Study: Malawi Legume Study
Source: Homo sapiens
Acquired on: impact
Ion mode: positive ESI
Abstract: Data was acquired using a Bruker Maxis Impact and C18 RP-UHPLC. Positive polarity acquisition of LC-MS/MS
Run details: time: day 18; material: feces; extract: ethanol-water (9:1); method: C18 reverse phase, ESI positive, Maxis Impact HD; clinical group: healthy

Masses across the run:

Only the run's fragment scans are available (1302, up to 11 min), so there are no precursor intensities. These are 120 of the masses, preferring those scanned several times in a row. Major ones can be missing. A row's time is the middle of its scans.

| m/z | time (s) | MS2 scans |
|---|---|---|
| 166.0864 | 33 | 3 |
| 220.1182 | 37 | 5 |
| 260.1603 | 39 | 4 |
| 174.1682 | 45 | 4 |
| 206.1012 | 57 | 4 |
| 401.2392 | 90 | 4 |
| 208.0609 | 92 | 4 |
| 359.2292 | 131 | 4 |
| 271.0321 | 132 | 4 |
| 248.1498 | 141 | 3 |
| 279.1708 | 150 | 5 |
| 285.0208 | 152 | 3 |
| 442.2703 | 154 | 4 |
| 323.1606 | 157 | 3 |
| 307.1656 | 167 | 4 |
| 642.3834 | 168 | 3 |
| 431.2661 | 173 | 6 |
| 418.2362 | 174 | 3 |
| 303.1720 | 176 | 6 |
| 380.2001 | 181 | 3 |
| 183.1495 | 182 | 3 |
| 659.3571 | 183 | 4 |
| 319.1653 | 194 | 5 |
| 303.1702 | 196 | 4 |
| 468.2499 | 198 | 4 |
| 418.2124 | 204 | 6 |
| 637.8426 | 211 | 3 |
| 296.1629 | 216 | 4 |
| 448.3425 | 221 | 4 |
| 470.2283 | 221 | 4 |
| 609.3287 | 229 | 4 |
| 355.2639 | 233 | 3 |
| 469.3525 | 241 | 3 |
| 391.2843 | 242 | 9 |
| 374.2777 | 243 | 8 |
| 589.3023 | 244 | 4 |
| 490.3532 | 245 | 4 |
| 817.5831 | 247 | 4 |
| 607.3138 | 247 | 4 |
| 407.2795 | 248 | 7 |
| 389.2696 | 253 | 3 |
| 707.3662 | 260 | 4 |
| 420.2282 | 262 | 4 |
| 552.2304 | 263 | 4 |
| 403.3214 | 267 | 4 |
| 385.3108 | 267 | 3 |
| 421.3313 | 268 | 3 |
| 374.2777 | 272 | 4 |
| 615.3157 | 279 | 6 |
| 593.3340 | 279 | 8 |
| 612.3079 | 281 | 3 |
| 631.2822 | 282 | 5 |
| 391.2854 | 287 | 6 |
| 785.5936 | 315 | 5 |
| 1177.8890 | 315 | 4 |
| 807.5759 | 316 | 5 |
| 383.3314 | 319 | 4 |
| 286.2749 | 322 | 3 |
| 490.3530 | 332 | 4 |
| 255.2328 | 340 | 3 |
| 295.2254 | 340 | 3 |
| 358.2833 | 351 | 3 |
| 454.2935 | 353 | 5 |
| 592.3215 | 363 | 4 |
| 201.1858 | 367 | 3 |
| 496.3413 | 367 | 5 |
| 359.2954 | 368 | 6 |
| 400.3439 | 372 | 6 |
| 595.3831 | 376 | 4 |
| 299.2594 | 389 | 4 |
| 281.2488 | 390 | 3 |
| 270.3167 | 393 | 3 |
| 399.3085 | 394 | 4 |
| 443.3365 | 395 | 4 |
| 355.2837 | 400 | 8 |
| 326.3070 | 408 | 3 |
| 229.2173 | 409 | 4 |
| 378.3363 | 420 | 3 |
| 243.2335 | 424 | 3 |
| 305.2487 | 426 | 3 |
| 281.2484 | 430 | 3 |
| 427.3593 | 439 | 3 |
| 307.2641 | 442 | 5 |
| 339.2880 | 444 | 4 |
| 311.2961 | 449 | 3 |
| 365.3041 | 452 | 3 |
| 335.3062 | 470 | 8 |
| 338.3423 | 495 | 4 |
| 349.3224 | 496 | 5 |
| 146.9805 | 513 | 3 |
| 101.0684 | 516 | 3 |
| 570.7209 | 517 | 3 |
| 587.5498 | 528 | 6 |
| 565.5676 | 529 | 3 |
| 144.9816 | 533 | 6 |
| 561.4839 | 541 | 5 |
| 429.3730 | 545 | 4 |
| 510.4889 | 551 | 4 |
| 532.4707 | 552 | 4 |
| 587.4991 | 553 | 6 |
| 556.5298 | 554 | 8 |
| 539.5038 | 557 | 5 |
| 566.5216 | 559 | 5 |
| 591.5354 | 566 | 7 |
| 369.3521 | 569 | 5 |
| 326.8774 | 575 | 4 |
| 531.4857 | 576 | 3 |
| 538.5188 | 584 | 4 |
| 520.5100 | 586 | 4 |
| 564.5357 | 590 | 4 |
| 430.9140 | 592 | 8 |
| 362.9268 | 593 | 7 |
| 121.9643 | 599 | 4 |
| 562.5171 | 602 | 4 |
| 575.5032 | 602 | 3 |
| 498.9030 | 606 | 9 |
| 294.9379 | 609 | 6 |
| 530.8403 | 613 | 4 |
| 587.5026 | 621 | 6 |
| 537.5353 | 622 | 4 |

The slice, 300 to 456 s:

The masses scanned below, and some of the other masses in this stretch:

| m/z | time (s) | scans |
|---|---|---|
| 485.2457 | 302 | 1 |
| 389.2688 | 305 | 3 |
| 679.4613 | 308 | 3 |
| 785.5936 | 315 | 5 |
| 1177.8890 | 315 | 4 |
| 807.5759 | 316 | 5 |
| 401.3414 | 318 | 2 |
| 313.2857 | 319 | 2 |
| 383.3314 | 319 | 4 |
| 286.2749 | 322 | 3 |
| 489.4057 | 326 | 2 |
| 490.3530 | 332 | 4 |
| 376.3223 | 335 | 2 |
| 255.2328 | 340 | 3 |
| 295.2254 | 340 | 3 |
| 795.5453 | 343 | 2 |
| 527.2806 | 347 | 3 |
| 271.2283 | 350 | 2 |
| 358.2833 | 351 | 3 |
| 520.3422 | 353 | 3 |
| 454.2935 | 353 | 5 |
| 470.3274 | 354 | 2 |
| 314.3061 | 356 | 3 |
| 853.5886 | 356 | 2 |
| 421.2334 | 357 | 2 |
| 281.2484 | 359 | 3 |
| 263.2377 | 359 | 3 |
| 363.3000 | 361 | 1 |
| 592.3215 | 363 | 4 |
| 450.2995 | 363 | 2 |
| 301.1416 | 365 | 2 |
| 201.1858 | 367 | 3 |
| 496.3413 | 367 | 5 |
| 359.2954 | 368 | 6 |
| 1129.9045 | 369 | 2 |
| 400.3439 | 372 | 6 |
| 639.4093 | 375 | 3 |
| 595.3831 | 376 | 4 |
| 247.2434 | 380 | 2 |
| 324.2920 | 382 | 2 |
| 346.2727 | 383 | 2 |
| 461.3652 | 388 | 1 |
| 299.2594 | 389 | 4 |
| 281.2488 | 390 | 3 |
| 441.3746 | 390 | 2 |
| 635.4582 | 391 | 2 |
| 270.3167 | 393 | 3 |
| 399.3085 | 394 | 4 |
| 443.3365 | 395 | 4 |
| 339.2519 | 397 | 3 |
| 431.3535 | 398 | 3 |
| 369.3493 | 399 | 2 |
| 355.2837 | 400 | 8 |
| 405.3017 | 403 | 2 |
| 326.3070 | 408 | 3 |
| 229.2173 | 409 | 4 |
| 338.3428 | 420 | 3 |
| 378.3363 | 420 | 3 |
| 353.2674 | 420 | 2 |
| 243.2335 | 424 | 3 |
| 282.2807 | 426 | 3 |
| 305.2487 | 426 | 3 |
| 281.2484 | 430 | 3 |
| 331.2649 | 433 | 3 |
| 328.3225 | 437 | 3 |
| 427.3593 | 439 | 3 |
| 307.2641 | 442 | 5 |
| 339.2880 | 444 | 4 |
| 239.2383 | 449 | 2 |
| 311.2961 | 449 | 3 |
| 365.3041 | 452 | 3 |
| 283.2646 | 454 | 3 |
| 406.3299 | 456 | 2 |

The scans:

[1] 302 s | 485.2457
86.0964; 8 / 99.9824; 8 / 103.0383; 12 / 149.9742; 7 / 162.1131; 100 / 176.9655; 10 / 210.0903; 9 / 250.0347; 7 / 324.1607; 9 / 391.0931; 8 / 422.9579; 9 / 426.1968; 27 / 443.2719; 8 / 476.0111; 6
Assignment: By mass alone: 103.0383 C4H7O3+, 86.0964 C5H12N+.

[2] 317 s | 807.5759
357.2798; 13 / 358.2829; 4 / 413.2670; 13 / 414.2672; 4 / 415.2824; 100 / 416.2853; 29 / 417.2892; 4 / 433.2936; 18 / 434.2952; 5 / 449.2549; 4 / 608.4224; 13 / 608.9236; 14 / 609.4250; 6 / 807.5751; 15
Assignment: Ion formula C48H80NaO8+; adduct and structure open. Estimated probability 1.00. Likely class: Steroids and steroid derivatives.
Peaks: 357.2798 C24H37O2+; 807.5751 C48H80NaO8+ precursor

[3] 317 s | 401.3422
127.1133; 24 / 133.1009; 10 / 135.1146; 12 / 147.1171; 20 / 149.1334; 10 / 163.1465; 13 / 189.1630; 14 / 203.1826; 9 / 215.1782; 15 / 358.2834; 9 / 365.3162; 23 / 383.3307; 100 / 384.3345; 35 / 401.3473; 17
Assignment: Ion formula C27H45O2+; adduct and structure open. Estimated probability 1.00. Likely class: Steroids and steroid derivatives.
Peaks: 133.1009 C10H13+; 147.1171 C11H15+; 149.1334 C11H17+; 189.1630 C14H21+; 215.1782 C16H23+; 383.3307 C27H43O+ (loss of H2O)
Ranked candidates: alfacalcidol, C=C1C(=CC=C2CCCC3(C)C2CCC3C(C)CCCC(C)C)CC(O)CC1O as [M+H]+ 0.10; 7alpha,25-dihydroxycholesterol, CC(CCCC(C)(C)O)C1CCC2C3C(O)C=C4CC(O)CCC4(C)C3CCC12C as [M+H-H2O]+ 0.06; 24,26-dihydroxycholesterol, CC(CO)C(O)CCC(C)C1CCC2C3CC=C4CC(O)CCC4(C)C3CCC12C as [M+H-H2O]+ 0.06; 25-epoxycholesterol, CC(CCC1OC1(C)C)C1CCC2C3CC=C4CC(O)CCC4(C)C3CCC12C as [M+H]+ 0.06; none of these 0.72

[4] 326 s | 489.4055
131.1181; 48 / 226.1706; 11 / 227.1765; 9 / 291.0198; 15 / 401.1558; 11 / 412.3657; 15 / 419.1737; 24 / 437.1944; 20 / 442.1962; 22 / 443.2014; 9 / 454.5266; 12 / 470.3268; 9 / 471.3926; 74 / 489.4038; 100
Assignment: Best ion formula, uncertain: C30H53N2O3+.

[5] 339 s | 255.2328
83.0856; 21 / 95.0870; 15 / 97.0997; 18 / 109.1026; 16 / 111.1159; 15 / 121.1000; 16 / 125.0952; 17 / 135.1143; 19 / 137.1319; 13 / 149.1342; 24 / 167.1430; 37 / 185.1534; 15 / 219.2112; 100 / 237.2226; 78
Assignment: Ion formula C16H31O2+; adduct and structure open. Estimated probability 1.00.
Peaks: 83.0856 C6H11+; 109.1026 C8H13+; 111.1159 C8H15+; 121.1000 C9H13+; 125.0952 C8H13O+; 137.1319 C10H17+; 167.1430 C11H19O+ (loss of C5H12O); 185.1534 C11H21O2+ (loss of C5H10); 219.2112 C16H27+ (loss of 2 H2O); 237.2226 C16H29O+ (loss of H2O)

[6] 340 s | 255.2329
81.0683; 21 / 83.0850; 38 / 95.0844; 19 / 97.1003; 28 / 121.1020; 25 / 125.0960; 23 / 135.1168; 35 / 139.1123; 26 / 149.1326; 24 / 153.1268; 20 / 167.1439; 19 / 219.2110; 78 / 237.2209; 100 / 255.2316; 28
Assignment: Ion formula C16H31O2+; adduct and structure open. Estimated probability 1.00.
Peaks: 83.0850 C6H11+; 95.0844 C7H11+; 97.1003 C7H13+; 121.1020 C9H13+; 125.0960 C8H13O+; 135.1168 C10H15+; 139.1123 C9H15O+; 153.1268 C10H17O+; 167.1439 C11H19O+ (loss of C5H12O); 219.2110 C16H27+ (loss of 2 H2O); 237.2209 C16H29O+ (loss of H2O); 255.2316 C16H31O2+ precursor

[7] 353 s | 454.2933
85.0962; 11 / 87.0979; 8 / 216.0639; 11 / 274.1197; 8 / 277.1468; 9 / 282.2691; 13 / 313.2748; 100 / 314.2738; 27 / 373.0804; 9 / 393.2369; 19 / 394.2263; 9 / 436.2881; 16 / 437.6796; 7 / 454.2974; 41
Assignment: Lipid: LPE 16:0 (C21H44NO7P, [M+H]+).
Peaks: 313.2748 C19H37O3+; 454.2974 C21H45NO7P+ precursor

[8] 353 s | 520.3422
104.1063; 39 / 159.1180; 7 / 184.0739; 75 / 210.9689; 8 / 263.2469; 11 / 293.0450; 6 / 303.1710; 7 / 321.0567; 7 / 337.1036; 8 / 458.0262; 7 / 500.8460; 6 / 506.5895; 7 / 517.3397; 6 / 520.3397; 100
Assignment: LPC 18:2, C26H50NO7P, [M+H]+; lysophosphatidylcholine by its class-specific fragments. Double-bond position and branching are not determined.
Peaks: 104.1063 C5H14NO+; 159.1180 C12H15+; 184.0739 C5H15NO4P+; 303.1710 C15H28O4P+; 520.3397 C26H51NO7P+ precursor

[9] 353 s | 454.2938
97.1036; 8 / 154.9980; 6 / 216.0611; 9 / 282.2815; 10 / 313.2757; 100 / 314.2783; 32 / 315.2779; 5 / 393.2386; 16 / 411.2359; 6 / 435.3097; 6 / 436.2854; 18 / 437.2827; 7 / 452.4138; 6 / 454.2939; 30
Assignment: Lipid: LPE 16:0 (C21H44NO7P, [M+H]+). Branching and the place of the chain on the backbone are not determined.
Peaks: 282.2815 C18H36NO+; 313.2757 C19H37O3+; 393.2386 C19H38O6P+ (loss of C2H7NO); 436.2854 C21H43NO6P+ (loss of H2O); 454.2939 C21H45NO7P+ precursor

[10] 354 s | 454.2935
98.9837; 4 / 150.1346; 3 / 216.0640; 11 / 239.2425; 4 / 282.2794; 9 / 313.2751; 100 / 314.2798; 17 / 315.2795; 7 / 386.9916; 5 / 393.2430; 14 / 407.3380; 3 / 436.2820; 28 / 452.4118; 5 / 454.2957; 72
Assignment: Fragments are those of a lysophosphatidylethanolamine. Mass fits LPE 16:0, C21H44NO7P, as [M+H]+. Branching and the place of the chain on the backbone are not determined.
Peaks: 282.2794 C18H36NO+; 313.2751 C19H37O3+; 393.2430 C19H38O6P+ (loss of C2H7NO); 436.2820 C21H43NO6P+ (loss of H2O); 454.2957 C21H45NO7P+ precursor

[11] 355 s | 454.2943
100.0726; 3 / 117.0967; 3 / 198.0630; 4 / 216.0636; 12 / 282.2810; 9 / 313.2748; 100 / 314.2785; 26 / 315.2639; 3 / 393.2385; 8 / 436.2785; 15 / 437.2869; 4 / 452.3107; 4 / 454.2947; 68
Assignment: Lipid: LPE 16:0 (C21H44NO7P, [M+H]+). Branching and the place of the chain on the backbone are not determined.
Peaks: 216.0636 C5H15NO6P+; 282.2810 C18H36NO+; 313.2748 C19H37O3+; 393.2385 C19H38O6P+ (loss of C2H7NO); 454.2947 C21H45NO7P+ precursor

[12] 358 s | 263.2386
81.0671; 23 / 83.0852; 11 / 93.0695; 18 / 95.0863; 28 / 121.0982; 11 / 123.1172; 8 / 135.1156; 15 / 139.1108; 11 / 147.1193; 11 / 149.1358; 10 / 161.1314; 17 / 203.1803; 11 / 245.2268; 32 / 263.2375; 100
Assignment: Ion formula C18H31O+; adduct and structure open. Estimated probability 0.98.
Peaks: 83.0852 C6H11+; 93.0695 C7H9+; 95.0863 C7H11+; 123.1172 C9H15+; 135.1156 C10H15+; 139.1108 C9H15O+; 161.1314 C12H17+; 203.1803 C15H23+ (loss of C3H8O); 245.2268 C18H29+ (loss of H2O); 263.2375 C18H31O+ precursor

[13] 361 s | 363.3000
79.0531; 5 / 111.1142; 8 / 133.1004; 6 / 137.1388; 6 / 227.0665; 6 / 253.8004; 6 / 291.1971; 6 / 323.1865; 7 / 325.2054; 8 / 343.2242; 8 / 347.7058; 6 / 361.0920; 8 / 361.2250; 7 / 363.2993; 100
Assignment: Ion formula C20H40N2NaO2+; adduct and structure open. This ion alone may not settle the call.

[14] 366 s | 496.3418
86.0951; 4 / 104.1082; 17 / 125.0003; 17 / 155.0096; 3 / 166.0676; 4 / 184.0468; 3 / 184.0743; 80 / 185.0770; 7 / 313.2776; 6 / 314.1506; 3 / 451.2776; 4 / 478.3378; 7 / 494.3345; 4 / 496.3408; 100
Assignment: Lipid: LPC 16:0 (C24H50NO7P, [M+H]+).
Peaks: 86.0951 C5H12N+; 104.1082 C5H14NO+; 125.0003 C2H6O4P+; 155.0096 C3H8O5P+; 496.3408 C24H51NO7P+ precursor

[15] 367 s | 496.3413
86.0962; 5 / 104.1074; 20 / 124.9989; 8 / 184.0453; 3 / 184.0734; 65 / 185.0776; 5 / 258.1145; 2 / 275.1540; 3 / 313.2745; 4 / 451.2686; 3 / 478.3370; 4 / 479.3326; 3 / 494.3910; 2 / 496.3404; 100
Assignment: [M+H]+ of LPC 16:0, C24H50NO7P (rule-based lipid annotation). Branching and the place of the chain on the backbone are not determined.
Peaks: 86.0962 C5H12N+; 104.1074 C5H14NO+; 124.9989 C2H6O4P+; 184.0734 C5H15NO4P+; 313.2745 C19H37O3+; 496.3404 C24H51NO7P+ precursor

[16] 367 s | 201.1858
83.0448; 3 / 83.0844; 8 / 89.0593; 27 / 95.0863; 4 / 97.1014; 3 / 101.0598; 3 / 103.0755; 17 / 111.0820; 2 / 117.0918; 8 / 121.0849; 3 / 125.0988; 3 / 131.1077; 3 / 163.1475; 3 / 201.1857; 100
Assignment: Ion formula C12H25O2+; adduct and structure open. Estimated probability 1.00. Likely class: Fatty Acyls.
Peaks: 83.0844 C6H11+; 95.0863 C7H11+; 97.1014 C7H13+; 101.0598 C5H9O2+; 103.0755 C5H11O2+ (loss of C7H14); 117.0918 C6H13O2+ (loss of C6H12); 131.1077 C7H15O2+ (loss of C5H10); 201.1857 C12H25O2+ precursor

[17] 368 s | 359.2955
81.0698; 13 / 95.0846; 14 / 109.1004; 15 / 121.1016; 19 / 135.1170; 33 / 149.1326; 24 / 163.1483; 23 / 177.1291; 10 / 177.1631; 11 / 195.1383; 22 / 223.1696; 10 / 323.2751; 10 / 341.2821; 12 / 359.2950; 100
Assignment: Ion formula C24H39O2+; adduct and structure open. Estimated probability 1.00. Likely class: Steroids and steroid derivatives.
Peaks: 81.0698 C6H9+; 95.0846 C7H11+; 109.1004 C8H13+; 121.1016 C9H13+; 135.1170 C10H15+; 149.1326 C11H17+; 163.1483 C12H19+; 177.1631 C13H21+; 195.1383 C12H19O2+; 223.1696 C14H23O2+; 323.2751 C24H35+ (loss of 2 H2O); 341.2821 C24H37O+ (loss of H2O); 359.2950 C24H39O2+ precursor

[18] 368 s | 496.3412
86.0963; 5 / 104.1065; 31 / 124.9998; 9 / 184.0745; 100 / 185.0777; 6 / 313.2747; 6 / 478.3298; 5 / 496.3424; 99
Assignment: Fragments are those of a lysophosphatidylcholine. Mass fits LPC 16:0, C24H50NO7P, as [M+H]+.
Peaks: 86.0963 C5H12N+; 104.1065 C5H14NO+; 124.9998 C2H6O4P+; 313.2747 C19H37O3+; 478.3298 C24H49NO6P+ (loss of H2O); 496.3424 C24H51NO7P+ precursor

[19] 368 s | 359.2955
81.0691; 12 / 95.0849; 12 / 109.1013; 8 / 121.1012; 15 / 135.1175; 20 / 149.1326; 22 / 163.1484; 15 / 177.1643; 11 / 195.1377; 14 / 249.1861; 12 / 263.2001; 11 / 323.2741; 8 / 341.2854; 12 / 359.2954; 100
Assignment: Ion formula C24H39O2+; adduct and structure open. Estimated probability 1.00. Likely class: Steroids and steroid derivatives.
Peaks: 81.0691 C6H9+; 95.0849 C7H11+; 109.1013 C8H13+; 121.1012 C9H13+; 135.1175 C10H15+; 149.1326 C11H17+; 163.1484 C12H19+; 177.1643 C13H21+; 195.1377 C12H19O2+; 249.1861 C16H25O2+; 263.2001 C17H27O2+ (loss of C7H12); 323.2741 C24H35+ (loss of 2 H2O); 341.2854 C24H37O+ (loss of H2O); 359.2954 C24H39O2+ precursor

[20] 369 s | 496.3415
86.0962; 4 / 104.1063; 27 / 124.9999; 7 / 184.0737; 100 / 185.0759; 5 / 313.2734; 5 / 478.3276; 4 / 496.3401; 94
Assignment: Fragments are those of a lysophosphatidylcholine. Mass fits LPC 16:0, C24H50NO7P, as [M+H]+. The spectrum gives chain length, not branching or attachment site.
Peaks: 86.0962 C5H12N+; 104.1063 C5H14NO+; 124.9999 C2H6O4P+; 184.0737 C5H15NO4P+; 313.2734 C19H37O3+; 478.3276 C24H49NO6P+ (loss of H2O); 496.3401 C24H51NO7P+ precursor

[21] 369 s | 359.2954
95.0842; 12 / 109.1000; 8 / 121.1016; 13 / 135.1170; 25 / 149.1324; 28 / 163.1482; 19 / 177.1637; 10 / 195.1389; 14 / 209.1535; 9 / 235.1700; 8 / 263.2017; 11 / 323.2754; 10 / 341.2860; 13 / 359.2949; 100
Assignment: Ion formula C24H39O2+; adduct and structure open. Estimated probability 1.00. Likely class: Steroids and steroid derivatives.
Peaks: 109.1000 C8H13+; 121.1016 C9H13+; 135.1170 C10H15+; 149.1324 C11H17+; 163.1482 C12H19+; 177.1637 C13H21+; 195.1389 C12H19O2+; 209.1535 C13H21O2+; 235.1700 C15H23O2+; 263.2017 C17H27O2+ (loss of C7H12); 323.2754 C24H35+ (loss of 2 H2O); 341.2860 C24H37O+ (loss of H2O); 359.2949 C24H39O2+ precursor

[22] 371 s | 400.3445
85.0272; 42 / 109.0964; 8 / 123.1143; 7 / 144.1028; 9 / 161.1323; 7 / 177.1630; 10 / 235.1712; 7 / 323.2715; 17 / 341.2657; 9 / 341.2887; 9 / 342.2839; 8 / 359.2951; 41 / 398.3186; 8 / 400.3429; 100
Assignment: [M+H]+ of CAR 16:0, C23H45NO4 (rule-based lipid annotation).
Peaks: 85.0272 C4H5O2+; 144.1028 C7H14NO2+; 161.1323 C12H17+; 177.1630 C13H21+; 400.3429 C23H46NO4+ precursor

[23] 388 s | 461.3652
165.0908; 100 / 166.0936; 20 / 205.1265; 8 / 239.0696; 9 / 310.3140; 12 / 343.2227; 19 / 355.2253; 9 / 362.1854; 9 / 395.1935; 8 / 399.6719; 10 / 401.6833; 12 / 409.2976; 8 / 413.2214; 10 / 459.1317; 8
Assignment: Best ion formula, uncertain: C29H49O4+. Estimated probability 0.62. Likely class: Prenol lipids.
Peaks: 165.0908 C10H13O2+
Ranked candidates for C29H48O4 [M+H]+: 13'-carboxy-alpha-tocopherol, Cc1c(C)c2c(c(C)c1O)CCC(C)(CCCC(C)CCCC(C)CCCC(C)C(=O)O)O2 0.43; none of these 0.57

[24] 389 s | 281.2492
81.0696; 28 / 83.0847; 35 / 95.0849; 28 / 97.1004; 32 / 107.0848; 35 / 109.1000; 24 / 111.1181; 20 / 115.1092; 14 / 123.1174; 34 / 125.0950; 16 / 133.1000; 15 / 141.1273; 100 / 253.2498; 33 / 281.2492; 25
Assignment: Ion formula C18H33O2+; adduct and structure open. Estimated probability 1.00.
Peaks: 81.0696 C6H9+; 83.0847 C6H11+; 95.0849 C7H11+; 97.1004 C7H13+; 107.0848 C8H11+; 109.1000 C8H13+; 111.1181 C8H15+; 123.1174 C9H15+; 125.0950 C8H13O+; 133.1000 C10H13+; 141.1273 C9H17O+; 281.2492 C18H33O2+ precursor

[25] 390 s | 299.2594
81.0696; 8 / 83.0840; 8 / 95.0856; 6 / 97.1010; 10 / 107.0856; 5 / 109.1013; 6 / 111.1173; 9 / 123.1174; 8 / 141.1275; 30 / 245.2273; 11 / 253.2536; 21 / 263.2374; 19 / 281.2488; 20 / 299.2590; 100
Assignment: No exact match. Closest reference: FA 18:2 ([M+H]+ 281.2475), shifted by +18.0106 (+H2O). Ion formula C18H35O3+. Treat the relationship as a lead only.
Peaks: 81.0696 C6H9+; 95.0856 C7H11+; 97.1010 C7H13+; 107.0856 C8H11+; 109.1013 C8H13+; 111.1173 C8H15+; 123.1174 C9H15+; 141.1275 C9H17O+; 245.2273 C18H29+ (loss of 3 H2O); 263.2374 C18H31O+ (loss of 2 H2O); 281.2488 C18H33O2+ (loss of H2O); 299.2590 C18H35O3+ precursor

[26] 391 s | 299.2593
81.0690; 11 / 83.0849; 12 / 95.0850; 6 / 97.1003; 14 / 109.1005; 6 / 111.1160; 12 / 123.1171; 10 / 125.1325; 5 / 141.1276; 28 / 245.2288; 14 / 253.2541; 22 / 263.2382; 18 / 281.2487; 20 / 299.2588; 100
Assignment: Likely formula C18H34O3 ([M+H]+, ion C18H35O3+). Estimated probability 0.89. Likely class: Fatty Acyls.
Peaks: 81.0690 C6H9+; 83.0849 C6H11+; 95.0850 C7H11+; 97.1003 C7H13+; 109.1005 C8H13+; 111.1160 C8H15+; 123.1171 C9H15+; 125.1325 C9H17+; 141.1276 C9H17O+; 253.2541 C17H33O+ (loss of CH2O2); 263.2382 C18H31O+ (loss of 2 H2O); 281.2487 C18H33O2+ (loss of H2O); 299.2588 C18H35O3+ precursor
Ranked candidates for C18H34O3 [M+H]+: 10-Oxooctadecanoic acid, CCCCCCCCC(=O)CCCCCCCCC(=O)O 0.26; FA 18:1+1O, CCCCCCCCC1OC1CCCCCCCC(=O)O 0.05; none of these 0.69

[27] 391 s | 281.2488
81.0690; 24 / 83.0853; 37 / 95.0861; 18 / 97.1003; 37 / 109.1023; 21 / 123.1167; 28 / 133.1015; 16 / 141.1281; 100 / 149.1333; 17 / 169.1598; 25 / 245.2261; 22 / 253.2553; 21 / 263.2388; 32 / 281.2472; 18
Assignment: Comes out with scan 26, and together they fit one molecule, C18H34O3, as [M+H]+ there and [M+H-H2O]+ here. So this ion is probably C18H33O2+.
Peaks: 81.0690 C6H9+; 83.0853 C6H11+; 95.0861 C7H11+; 97.1003 C7H13+; 109.1023 C8H13+; 123.1167 C9H15+; 133.1015 C10H13+; 141.1281 C9H17O+; 149.1333 C11H17+; 169.1598 C11H21O+; 245.2261 C18H29+ (loss of 2 H2O); 263.2388 C18H31O+ (loss of H2O); 281.2472 C18H33O2+ precursor

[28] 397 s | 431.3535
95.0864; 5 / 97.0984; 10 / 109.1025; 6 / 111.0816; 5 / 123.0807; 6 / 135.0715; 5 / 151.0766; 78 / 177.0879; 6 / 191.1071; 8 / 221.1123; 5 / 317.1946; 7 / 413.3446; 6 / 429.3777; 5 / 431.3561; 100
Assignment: Ion formula C28H47O3+; adduct and structure open. Estimated probability 0.92.
Peaks: 95.0864 C7H11+; 109.1025 C8H13+; 111.0816 C7H11O+; 123.0807 C8H11O+; 151.0766 C9H11O2+; 191.1071 C12H15O2+; 413.3446 C28H45O2+ (loss of H2O); 431.3561 C28H47O3+ precursor

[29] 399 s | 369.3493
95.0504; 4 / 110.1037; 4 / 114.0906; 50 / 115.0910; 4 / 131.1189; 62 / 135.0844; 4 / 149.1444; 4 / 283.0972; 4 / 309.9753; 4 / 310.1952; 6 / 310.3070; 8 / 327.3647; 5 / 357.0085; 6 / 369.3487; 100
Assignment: Likely formula C22H44N2O2 ([M+H]+, ion C22H45N2O2+). Estimated probability 0.94.
Peaks: 95.0504 C6H7O+; 114.0906 C6H12NO+; 131.1189 C6H15N2O+; 369.3487 C22H45N2O2+ precursor
Ranked candidates for C22H44N2O2 [M+H]+: CCCCCCCCCCCCCCCC(=O)NCCCCNC(C)=O (in silico) 0.09; none of these 0.91

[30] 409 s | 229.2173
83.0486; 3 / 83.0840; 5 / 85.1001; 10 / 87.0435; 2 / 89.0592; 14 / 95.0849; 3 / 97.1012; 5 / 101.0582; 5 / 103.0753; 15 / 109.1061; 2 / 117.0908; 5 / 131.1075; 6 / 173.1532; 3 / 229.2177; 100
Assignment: Ion formula C14H29O2+; adduct and structure open. Estimated probability 1.00. Likely class: Fatty Acyls.
Peaks: 83.0486 C5H7O+; 85.1001 C6H13+; 87.0435 C4H7O2+; 95.0849 C7H11+; 97.1012 C7H13+; 103.0753 C5H11O2+; 117.0908 C6H13O2+; 131.1075 C7H15O2+ (loss of C7H14); 173.1532 C10H21O2+ (loss of C4H8); 229.2177 C14H29O2+ precursor

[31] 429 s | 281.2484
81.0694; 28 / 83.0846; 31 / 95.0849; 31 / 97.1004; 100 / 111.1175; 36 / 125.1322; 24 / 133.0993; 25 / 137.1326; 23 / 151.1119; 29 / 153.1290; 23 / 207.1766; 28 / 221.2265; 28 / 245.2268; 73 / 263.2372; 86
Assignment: Ion formula C18H33O2+; adduct and structure open. Estimated probability 1.00. Likely class: Fatty Acyls.
Peaks: 81.0694 C6H9+; 83.0846 C6H11+; 95.0849 C7H11+; 97.1004 C7H13+; 111.1175 C8H15+; 125.1322 C9H17+; 137.1326 C10H17+; 151.1119 C10H15O+; 221.2265 C16H29+ (loss of C2H4O2); 245.2268 C18H29+ (loss of 2 H2O); 263.2372 C18H31O+ (loss of H2O)

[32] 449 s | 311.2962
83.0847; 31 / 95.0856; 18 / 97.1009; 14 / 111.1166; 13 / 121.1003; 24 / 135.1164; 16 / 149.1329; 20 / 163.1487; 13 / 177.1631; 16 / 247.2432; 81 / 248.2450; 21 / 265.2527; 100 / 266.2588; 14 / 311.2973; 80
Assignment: Likely formula C20H38O2 ([M+H]+, ion C20H39O2+). Estimated probability 0.97. Likely class: Fatty Acyls.
Peaks: 83.0847 C6H11+; 95.0856 C7H11+; 97.1009 C7H13+; 111.1166 C8H15+; 121.1003 C9H13+; 135.1164 C10H15+; 149.1329 C11H17+; 163.1487 C12H19+; 247.2432 C18H31+; 265.2527 C18H33O+ (loss of C2H6O); 311.2973 C20H39O2+ precursor

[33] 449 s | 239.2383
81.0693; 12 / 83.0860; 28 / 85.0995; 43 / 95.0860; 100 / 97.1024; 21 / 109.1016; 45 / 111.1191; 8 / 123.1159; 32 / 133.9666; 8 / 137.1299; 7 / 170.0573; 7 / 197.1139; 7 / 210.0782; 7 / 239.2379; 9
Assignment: Ion formula C16H31O+; adduct and structure open. Estimated probability 1.00. Likely class: Fatty Acyls.
Peaks: 81.0693 C6H9+; 83.0860 C6H11+; 95.0860 C7H11+; 97.1024 C7H13+; 109.1016 C8H13+; 123.1159 C9H15+; 239.2379 C16H31O+ precursor

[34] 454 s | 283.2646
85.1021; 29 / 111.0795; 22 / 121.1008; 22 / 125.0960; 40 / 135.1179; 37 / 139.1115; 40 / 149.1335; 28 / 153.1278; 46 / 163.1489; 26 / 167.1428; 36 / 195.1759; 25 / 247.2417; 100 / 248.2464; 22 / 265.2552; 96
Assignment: Ion formula C18H35O2+; adduct and structure open. Estimated probability 1.00. Likely class: Fatty Acyls.
Peaks: 85.1021 C6H13+; 111.0795 C7H11O+; 121.1008 C9H13+; 125.0960 C8H13O+; 135.1179 C10H15+; 139.1115 C9H15O+; 149.1335 C11H17+; 153.1278 C10H17O+; 167.1428 C11H19O+; 195.1759 C13H23O+ (loss of C5H12O); 247.2417 C18H31+ (loss of 2 H2O)

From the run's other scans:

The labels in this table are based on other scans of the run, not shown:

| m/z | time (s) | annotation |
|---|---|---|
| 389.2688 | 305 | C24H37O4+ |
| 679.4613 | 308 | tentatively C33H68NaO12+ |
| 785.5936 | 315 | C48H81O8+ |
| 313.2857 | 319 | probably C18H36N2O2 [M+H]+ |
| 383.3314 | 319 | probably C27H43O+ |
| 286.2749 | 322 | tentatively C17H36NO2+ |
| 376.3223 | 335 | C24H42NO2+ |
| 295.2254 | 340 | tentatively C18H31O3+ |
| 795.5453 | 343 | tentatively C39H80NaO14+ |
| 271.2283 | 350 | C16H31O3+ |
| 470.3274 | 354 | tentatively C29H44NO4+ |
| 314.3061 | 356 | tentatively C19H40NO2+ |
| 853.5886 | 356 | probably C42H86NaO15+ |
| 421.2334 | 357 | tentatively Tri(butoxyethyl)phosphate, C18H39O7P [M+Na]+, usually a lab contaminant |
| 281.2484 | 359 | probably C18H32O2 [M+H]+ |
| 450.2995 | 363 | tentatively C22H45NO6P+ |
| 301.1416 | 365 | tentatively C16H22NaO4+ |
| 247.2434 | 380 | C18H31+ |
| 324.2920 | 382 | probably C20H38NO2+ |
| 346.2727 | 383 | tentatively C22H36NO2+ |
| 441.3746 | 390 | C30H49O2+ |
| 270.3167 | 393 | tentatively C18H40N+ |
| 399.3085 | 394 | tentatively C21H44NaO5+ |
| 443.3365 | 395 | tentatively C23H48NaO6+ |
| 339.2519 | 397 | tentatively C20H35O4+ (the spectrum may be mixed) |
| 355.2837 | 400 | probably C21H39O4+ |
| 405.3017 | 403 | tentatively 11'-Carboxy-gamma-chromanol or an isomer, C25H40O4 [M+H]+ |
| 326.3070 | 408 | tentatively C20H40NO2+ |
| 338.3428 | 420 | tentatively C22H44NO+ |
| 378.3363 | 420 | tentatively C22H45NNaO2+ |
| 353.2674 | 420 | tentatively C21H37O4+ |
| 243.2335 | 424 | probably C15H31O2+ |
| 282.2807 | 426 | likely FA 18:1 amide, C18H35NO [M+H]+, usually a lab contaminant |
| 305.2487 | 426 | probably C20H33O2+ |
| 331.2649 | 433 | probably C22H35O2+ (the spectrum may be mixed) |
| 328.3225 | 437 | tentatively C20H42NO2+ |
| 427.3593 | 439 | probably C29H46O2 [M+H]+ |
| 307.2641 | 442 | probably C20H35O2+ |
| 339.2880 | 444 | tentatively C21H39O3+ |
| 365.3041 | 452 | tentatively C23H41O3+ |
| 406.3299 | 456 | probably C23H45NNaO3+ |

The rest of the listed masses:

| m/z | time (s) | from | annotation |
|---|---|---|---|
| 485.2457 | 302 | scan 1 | unknown |
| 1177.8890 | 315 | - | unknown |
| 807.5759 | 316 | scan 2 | C48H80NaO8+ |
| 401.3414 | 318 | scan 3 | C27H45O2+ |
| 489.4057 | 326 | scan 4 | tentatively C30H53N2O3+ |
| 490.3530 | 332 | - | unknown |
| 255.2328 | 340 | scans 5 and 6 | C16H31O2+ |
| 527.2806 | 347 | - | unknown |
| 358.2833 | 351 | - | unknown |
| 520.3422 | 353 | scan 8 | LPC 18:2, C26H50NO7P [M+H]+ |
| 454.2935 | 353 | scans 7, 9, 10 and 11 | LPE 16:0, C21H44NO7P [M+H]+ |
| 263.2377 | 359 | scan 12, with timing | probably [M+H-H2O]+ of the molecule that gives 281.2484 (C18H32O2) |
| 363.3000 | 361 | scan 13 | probably C20H40N2NaO2+ |
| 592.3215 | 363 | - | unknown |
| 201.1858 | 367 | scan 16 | C12H25O2+ |
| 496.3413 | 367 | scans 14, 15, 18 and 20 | LPC 16:0, C24H50NO7P [M+H]+ |
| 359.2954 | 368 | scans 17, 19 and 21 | C24H39O2+ |
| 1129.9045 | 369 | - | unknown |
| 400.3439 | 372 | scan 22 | CAR 16:0, C23H45NO4 [M+H]+ |
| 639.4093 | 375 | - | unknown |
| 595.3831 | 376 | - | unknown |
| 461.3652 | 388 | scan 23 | tentatively C29H49O4+ |
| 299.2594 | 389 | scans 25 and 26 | probably C18H34O3 [M+H]+ |
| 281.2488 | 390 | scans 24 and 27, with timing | probably [M+H-H2O]+ of the molecule that gives 299.2594 (C18H34O3) |
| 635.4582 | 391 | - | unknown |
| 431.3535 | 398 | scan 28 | C28H47O3+ |
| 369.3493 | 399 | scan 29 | probably C22H44N2O2 [M+H]+ |
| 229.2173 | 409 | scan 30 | C14H29O2+ |
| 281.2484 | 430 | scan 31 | C18H33O2+ |
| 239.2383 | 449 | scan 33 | C16H31O+ |
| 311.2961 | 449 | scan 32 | probably C20H38O2 [M+H]+ |
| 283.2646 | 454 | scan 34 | C18H35O2+ |

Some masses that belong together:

- At 359 s, 2 masses probably come from one molecule, C18H32O2: 281.2484 [M+H]+ and 263.2377 [M+H-H2O]+.
- At 389 s, 2 masses probably come from one molecule, C18H34O3: 299.2594 [M+H]+ and 281.2488 [M+H-H2O]+.